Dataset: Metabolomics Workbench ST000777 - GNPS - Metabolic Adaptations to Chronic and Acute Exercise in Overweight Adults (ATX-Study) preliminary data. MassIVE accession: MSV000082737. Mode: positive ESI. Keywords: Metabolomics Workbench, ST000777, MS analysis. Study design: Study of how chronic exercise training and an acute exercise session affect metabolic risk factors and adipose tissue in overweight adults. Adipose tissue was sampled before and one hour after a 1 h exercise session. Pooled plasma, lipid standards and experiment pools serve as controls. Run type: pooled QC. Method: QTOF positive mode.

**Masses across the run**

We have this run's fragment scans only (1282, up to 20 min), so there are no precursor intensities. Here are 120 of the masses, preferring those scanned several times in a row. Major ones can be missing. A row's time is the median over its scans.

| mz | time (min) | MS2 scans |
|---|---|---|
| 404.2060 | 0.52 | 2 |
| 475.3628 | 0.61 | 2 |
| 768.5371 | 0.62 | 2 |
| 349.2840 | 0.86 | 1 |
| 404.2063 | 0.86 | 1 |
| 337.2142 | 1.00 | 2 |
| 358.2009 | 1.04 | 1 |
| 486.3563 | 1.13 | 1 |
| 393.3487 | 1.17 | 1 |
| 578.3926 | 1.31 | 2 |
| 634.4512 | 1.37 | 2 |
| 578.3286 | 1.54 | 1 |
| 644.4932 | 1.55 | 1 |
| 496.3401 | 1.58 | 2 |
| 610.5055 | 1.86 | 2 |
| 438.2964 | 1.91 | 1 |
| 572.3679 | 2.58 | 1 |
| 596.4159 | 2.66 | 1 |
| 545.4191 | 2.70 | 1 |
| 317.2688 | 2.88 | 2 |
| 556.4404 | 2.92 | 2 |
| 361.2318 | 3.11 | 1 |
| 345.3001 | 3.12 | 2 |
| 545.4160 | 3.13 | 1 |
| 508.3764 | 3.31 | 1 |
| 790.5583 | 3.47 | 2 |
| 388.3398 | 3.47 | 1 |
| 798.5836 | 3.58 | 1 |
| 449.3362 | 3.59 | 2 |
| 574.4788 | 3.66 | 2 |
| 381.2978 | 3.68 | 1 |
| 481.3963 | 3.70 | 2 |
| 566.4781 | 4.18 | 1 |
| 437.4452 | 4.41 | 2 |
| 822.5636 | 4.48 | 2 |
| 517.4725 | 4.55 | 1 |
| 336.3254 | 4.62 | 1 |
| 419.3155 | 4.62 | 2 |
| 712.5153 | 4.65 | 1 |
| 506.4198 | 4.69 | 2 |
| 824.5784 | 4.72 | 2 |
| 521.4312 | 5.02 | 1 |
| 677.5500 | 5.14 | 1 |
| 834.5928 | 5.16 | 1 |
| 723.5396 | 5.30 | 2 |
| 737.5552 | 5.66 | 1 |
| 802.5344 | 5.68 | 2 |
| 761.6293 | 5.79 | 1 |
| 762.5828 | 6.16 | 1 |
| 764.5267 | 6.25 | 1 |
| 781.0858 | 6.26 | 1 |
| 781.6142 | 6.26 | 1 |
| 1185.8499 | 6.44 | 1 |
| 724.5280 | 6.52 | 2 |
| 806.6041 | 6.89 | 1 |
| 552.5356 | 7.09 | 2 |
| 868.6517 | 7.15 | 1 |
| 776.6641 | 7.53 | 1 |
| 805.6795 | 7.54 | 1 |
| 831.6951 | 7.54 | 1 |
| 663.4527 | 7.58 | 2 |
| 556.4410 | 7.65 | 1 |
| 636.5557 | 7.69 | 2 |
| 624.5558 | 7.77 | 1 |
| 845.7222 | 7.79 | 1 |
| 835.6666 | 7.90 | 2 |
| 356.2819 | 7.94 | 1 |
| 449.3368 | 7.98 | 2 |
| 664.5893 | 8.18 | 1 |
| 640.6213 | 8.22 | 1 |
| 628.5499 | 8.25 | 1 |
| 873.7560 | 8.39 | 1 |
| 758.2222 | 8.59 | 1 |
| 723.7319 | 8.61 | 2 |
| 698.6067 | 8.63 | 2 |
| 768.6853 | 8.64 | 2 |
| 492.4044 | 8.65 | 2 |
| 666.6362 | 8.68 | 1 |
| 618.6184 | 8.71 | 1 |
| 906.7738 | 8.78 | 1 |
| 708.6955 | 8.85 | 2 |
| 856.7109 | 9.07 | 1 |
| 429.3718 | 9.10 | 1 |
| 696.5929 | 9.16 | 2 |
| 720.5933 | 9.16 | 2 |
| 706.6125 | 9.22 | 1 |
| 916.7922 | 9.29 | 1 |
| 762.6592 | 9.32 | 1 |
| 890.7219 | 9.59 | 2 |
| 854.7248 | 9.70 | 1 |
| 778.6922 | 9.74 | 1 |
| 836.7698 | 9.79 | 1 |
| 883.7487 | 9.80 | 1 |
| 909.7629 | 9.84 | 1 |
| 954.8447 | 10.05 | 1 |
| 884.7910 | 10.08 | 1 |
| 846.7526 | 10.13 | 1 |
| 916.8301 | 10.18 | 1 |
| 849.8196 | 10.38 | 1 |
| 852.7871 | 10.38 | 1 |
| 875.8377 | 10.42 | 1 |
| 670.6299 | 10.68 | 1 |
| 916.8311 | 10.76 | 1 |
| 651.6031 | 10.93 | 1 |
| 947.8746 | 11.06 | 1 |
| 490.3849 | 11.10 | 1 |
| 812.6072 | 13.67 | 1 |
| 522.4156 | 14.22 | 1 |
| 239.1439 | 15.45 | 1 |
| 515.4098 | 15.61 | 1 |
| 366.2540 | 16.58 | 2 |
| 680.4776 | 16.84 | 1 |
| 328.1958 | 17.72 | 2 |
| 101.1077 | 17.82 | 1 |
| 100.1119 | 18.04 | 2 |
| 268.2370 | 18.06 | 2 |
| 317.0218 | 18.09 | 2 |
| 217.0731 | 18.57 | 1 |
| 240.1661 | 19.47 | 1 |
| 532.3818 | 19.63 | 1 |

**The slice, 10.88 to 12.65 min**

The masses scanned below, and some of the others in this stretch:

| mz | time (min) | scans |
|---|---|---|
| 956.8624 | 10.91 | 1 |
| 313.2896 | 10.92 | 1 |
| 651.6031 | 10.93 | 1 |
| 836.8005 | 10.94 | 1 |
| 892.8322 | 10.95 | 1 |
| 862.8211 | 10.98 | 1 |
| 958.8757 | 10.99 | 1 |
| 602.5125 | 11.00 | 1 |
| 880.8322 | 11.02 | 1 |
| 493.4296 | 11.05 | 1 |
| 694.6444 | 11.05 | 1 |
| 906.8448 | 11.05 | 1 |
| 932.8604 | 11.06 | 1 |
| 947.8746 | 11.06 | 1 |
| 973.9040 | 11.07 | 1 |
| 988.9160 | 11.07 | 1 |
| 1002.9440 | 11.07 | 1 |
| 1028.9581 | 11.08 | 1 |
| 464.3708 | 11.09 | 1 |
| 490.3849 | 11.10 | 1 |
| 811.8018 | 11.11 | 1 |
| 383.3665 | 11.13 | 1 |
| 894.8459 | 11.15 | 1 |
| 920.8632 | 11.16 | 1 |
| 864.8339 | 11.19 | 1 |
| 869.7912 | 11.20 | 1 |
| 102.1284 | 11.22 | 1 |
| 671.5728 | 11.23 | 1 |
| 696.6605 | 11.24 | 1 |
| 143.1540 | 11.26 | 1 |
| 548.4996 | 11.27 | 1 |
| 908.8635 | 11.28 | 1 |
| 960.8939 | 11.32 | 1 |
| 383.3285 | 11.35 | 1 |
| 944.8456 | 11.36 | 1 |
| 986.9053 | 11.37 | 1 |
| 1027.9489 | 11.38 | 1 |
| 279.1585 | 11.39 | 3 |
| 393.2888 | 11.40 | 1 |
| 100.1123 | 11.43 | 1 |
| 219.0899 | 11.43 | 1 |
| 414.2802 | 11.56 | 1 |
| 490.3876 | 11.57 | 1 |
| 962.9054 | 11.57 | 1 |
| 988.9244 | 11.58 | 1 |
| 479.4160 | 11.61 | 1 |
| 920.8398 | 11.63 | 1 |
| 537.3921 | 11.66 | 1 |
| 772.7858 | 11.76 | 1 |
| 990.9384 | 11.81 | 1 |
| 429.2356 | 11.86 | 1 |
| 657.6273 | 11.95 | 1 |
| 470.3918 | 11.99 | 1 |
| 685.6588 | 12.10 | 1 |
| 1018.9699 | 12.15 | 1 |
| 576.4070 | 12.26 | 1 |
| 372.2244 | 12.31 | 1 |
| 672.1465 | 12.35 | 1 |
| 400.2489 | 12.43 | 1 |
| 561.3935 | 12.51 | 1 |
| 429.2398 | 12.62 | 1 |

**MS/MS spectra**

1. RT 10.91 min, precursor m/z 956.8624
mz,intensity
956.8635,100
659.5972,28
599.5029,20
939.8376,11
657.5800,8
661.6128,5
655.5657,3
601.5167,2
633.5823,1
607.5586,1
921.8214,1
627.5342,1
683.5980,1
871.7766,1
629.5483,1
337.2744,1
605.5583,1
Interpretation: [M+NH4]+ of TG 58:4, C61H110O6 (rule-based lipid annotation).
Assigned peaks:
  599.5029: C39H67O4+
  633.5823: C41H77O4+
  655.5657: C43H75O4+
  659.5972: C43H79O4+
  661.6128: C43H81O4+
  939.8376: C61H111O6+ (NH3 lost)
  956.8635: precursor

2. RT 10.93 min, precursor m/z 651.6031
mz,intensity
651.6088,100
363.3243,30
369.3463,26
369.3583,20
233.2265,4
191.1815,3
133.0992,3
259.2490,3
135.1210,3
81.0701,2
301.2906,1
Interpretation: Tentative composition C45H79O2+. A better scan would help confirm this.

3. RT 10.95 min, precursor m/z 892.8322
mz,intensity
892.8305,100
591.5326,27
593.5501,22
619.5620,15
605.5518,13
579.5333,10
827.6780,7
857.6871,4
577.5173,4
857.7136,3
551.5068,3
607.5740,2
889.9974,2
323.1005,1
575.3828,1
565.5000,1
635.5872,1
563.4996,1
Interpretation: Level 3: TG 53:1 | C56H106O6 | [M+NH4]+.
Assigned peaks:
  551.5068: C35H67O4+
  593.5501: C38H73O4+
  605.5518: C39H73O4+
  892.8305: precursor

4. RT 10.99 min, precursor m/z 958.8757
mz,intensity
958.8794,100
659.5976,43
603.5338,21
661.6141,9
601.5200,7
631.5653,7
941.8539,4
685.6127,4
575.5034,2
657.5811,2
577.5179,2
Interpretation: triacylglycerol; TG 58:3; C61H112O6; [M+NH4]+. Sum composition; the individual chains are not resolved.
Assigned peaks:
  575.5034: C37H67O4+
  601.5200: C39H69O4+
  657.5811: C43H77O4+
  659.5976: C43H79O4+
  661.6141: C43H81O4+
  685.6127: C45H81O4+
  941.8539: C61H113O6+ (NH3 lost)
  958.8794: precursor

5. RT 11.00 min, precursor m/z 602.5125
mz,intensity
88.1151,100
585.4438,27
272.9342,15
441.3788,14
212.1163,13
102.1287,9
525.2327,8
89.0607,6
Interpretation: By mass alone: 102.1287 C6H16N+, 89.0607 C4H9O2+.

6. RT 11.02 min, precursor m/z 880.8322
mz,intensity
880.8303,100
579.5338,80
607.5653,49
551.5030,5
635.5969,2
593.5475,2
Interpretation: triacylglycerol; TG 52:0; C55H106O6; [M+NH4]+.
Assigned peaks:
  551.5030: C35H67O4+
  880.8303: precursor

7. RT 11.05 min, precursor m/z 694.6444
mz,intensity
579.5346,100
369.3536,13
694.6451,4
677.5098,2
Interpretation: Candidate ion formulas, none certain: C42H84N3O4+ 0.10.

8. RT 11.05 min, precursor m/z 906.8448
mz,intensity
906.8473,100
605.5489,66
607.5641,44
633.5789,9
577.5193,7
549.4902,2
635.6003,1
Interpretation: [M+NH4]+ of TG 54:1, C57H108O6 (rule-based lipid annotation). Sum composition; the individual chains are not resolved.
Assigned peaks:
  577.5193: C37H69O4+
  906.8473: precursor

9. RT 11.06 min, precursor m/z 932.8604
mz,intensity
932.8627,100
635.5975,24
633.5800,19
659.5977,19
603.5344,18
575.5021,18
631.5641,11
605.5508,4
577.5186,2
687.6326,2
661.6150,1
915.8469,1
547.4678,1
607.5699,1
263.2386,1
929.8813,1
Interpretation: [M+NH4]+ of TG 56:2, C59H110O6 (rule-based lipid annotation). Only the total of carbons and double bonds is known.
Assigned peaks:
  577.5186: C37H69O4+
  603.5344: C39H71O4+
  605.5508: C39H73O4+
  635.5975: C41H79O4+
  659.5977: C43H79O4+
  661.6150: C43H81O4+
  687.6326: C45H83O4+
  915.8469: C59H111O6+ (NH3 lost)
  932.8627: precursor

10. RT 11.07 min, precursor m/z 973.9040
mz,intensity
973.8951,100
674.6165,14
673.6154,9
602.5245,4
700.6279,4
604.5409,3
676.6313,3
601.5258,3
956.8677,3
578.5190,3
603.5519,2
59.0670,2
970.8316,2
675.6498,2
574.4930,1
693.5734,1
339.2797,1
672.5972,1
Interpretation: Tentative composition C62H118NO6+. The selected precursor is its M+1 isotope peak.

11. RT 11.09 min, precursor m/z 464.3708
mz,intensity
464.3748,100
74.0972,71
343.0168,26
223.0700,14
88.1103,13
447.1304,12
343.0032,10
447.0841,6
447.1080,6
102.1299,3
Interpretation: The ion is C28H50NO4+. A better scan would help confirm this.

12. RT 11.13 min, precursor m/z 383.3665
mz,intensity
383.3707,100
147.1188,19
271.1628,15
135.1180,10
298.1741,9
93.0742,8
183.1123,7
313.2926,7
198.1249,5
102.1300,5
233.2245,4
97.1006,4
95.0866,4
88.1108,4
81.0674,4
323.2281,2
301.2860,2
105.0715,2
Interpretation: By mass alone: 135.1180 C10H15+, 95.0866 C7H11+.

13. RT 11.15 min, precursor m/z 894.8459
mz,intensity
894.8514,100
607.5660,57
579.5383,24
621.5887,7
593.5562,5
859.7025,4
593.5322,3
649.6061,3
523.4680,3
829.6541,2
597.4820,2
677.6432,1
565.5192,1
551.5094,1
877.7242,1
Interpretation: [M+NH4]+ of TG 53:0, C56H108O6 (rule-based lipid annotation). Only the total of carbons and double bonds is known.
Assigned peaks:
  579.5383: C37H71O4+
  593.5562: C38H73O4+
  607.5660: C39H75O4+
  894.8514: precursor

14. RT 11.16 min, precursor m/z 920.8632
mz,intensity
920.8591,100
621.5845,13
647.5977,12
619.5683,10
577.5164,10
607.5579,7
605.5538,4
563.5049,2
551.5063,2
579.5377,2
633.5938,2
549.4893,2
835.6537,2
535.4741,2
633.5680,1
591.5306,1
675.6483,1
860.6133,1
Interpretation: Precursor ion composition C58H114NO6+; no structure assigned.
Assigned peaks:
  535.4741: C34H63O4+
  549.4893: C35H65O4+
  551.5063: C35H67O4+
  563.5049: C36H67O4+
  579.5377: C37H71O4+
  605.5538: C39H73O4+
  619.5683: C40H75O4+
  621.5845: C40H77O4+
  647.5977: C42H79O4+
  920.8591: precursor

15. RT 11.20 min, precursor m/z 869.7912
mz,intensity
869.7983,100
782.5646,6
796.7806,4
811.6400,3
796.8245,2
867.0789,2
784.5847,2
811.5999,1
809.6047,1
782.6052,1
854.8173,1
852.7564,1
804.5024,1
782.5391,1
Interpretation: The ion is C55H106NaO5+. This ion alone may not settle the call.

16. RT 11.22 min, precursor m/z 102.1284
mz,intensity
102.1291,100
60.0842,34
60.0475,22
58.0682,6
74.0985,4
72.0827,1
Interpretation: Tentative composition C6H16N+.

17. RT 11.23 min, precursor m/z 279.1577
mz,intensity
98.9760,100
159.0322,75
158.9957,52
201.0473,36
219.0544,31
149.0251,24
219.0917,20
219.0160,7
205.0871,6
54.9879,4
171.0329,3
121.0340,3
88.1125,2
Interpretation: Probably not a sample metabolite as such: calcium adduct ion, CaC10H27N2O4+. Estimated probability 0.73.

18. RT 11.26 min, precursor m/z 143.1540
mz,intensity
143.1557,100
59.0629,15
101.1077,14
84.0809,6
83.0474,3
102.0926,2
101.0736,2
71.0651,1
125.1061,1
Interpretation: Ion C8H19N2+, likely [M+H]+ of C8H18N2; structure open.

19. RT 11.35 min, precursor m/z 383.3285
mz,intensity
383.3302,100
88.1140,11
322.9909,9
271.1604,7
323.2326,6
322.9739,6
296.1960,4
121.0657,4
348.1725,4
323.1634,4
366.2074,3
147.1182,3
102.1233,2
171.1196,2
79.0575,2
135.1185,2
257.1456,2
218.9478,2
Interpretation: By mass alone: 147.1182 C11H15+, 121.0657 C8H9O+.

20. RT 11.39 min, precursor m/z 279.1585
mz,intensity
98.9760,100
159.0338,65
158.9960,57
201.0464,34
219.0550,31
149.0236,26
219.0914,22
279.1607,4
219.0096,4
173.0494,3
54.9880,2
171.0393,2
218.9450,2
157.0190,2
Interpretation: Probably not a sample metabolite as such: calcium adduct ion, CaC10H27N2O4+. Estimated probability 0.73.

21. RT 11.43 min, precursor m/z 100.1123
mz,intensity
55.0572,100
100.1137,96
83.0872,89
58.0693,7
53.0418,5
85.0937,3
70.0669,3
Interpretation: The ion is C6H14N+. May be an in-source fragment.

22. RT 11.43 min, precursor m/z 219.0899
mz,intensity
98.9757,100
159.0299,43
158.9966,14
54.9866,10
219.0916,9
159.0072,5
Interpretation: Likely metal adduct ion. Estimated probability 0.71.

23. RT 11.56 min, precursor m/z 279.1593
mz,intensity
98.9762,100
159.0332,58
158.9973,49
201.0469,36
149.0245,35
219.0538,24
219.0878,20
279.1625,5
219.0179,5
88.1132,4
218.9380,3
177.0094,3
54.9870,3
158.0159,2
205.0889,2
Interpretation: Probably not a sample metabolite as such: calcium adduct ion, CaC10H27N2O4+. Estimated probability 0.73.

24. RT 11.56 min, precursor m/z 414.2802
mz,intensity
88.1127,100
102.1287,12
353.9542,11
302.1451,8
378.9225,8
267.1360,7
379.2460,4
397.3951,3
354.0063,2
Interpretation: By mass alone: 102.1287 C6H16N+, 88.1127 C5H14N+. Candidate ion formulas, none certain: C29H36NO+ 0.19.

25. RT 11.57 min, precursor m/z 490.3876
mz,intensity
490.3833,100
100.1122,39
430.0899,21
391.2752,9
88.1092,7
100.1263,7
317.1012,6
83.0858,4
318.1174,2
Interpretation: By mass alone: 100.1122 C6H14N+, 83.0858 C6H11+.

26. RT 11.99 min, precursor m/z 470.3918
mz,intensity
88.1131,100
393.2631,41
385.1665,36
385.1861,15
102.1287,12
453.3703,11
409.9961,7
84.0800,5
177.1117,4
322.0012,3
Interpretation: By mass alone: 102.1287 C6H16N+, 88.1131 C5H14N+.

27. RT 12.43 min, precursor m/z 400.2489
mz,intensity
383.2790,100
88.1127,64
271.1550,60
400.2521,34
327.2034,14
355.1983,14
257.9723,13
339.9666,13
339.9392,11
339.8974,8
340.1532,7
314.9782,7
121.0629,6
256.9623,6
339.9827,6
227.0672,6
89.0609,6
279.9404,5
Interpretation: By mass alone: 89.0609 C4H9O2+, 88.1127 C5H14N+.

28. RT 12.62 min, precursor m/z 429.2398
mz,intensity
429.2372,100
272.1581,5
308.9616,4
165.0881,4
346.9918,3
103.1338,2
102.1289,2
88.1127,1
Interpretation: By mass alone: 102.1289 C6H16N+, 88.1127 C5H14N+.

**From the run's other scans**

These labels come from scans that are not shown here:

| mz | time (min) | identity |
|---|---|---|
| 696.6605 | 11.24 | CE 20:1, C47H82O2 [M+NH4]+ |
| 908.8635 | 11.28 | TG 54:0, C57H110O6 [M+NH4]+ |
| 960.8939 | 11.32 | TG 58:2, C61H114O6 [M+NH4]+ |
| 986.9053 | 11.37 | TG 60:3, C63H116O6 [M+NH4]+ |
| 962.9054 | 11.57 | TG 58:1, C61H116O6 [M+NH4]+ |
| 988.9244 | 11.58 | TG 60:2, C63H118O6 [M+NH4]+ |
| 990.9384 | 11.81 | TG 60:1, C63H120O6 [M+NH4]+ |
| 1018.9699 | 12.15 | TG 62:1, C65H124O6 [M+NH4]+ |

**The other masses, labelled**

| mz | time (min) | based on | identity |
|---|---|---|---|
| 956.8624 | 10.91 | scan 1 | TG 58:4, C61H110O6 [M+NH4]+ |
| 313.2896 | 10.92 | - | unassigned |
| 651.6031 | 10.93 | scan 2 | tentatively C45H79O2+ |
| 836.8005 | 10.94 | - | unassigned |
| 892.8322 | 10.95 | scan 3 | TG 53:1, C56H106O6 [M+NH4]+ |
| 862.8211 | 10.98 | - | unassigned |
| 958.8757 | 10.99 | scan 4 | TG 58:3, C61H112O6 [M+NH4]+ |
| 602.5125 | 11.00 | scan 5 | unassigned |
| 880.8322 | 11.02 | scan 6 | TG 52:0, C55H106O6 [M+NH4]+ |
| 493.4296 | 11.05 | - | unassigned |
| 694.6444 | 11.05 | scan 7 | unassigned |
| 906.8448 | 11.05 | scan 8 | TG 54:1, C57H108O6 [M+NH4]+ |
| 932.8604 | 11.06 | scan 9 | TG 56:2, C59H110O6 [M+NH4]+ |
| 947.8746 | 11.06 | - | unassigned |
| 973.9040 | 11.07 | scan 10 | perhaps an isotope peak of C62H118NO6+ |
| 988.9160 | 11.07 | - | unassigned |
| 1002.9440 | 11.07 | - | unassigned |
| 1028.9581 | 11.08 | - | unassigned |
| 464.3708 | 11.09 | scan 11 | probably C28H50NO4+ |
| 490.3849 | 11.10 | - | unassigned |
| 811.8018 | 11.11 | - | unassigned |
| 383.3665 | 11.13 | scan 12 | unassigned |
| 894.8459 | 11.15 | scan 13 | TG 53:0, C56H108O6 [M+NH4]+ |
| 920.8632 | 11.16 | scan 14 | C58H114NO6+ |
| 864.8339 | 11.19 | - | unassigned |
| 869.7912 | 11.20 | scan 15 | probably C55H106NaO5+ |
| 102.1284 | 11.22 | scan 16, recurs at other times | tentatively C6H16N+ (perhaps background, or a peak's tail) |
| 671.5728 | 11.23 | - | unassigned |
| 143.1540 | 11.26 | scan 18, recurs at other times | probably C8H18N2 [M+H]+ (perhaps background, or a peak's tail) |
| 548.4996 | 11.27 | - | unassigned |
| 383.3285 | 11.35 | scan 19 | unassigned |
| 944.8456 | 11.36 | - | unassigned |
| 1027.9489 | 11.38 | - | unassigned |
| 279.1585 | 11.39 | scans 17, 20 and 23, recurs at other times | probably a calcium adduct ion (perhaps background, or a peak's tail) |
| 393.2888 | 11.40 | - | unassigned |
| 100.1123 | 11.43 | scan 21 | probably C6H14N+ |
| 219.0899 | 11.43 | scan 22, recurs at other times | probably a metal adduct ion (perhaps background, or a peak's tail) |
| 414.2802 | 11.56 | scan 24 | unassigned |
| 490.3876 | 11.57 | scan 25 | unassigned |
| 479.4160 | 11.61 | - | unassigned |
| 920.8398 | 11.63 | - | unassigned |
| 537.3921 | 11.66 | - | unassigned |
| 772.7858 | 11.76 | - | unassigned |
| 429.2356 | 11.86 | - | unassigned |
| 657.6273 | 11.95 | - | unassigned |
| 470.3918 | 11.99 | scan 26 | unassigned |
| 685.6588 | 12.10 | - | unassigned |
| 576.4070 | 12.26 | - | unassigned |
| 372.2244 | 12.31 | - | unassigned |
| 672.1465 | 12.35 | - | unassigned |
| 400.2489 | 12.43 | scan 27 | unassigned |
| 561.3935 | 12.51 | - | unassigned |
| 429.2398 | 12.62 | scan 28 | unassigned |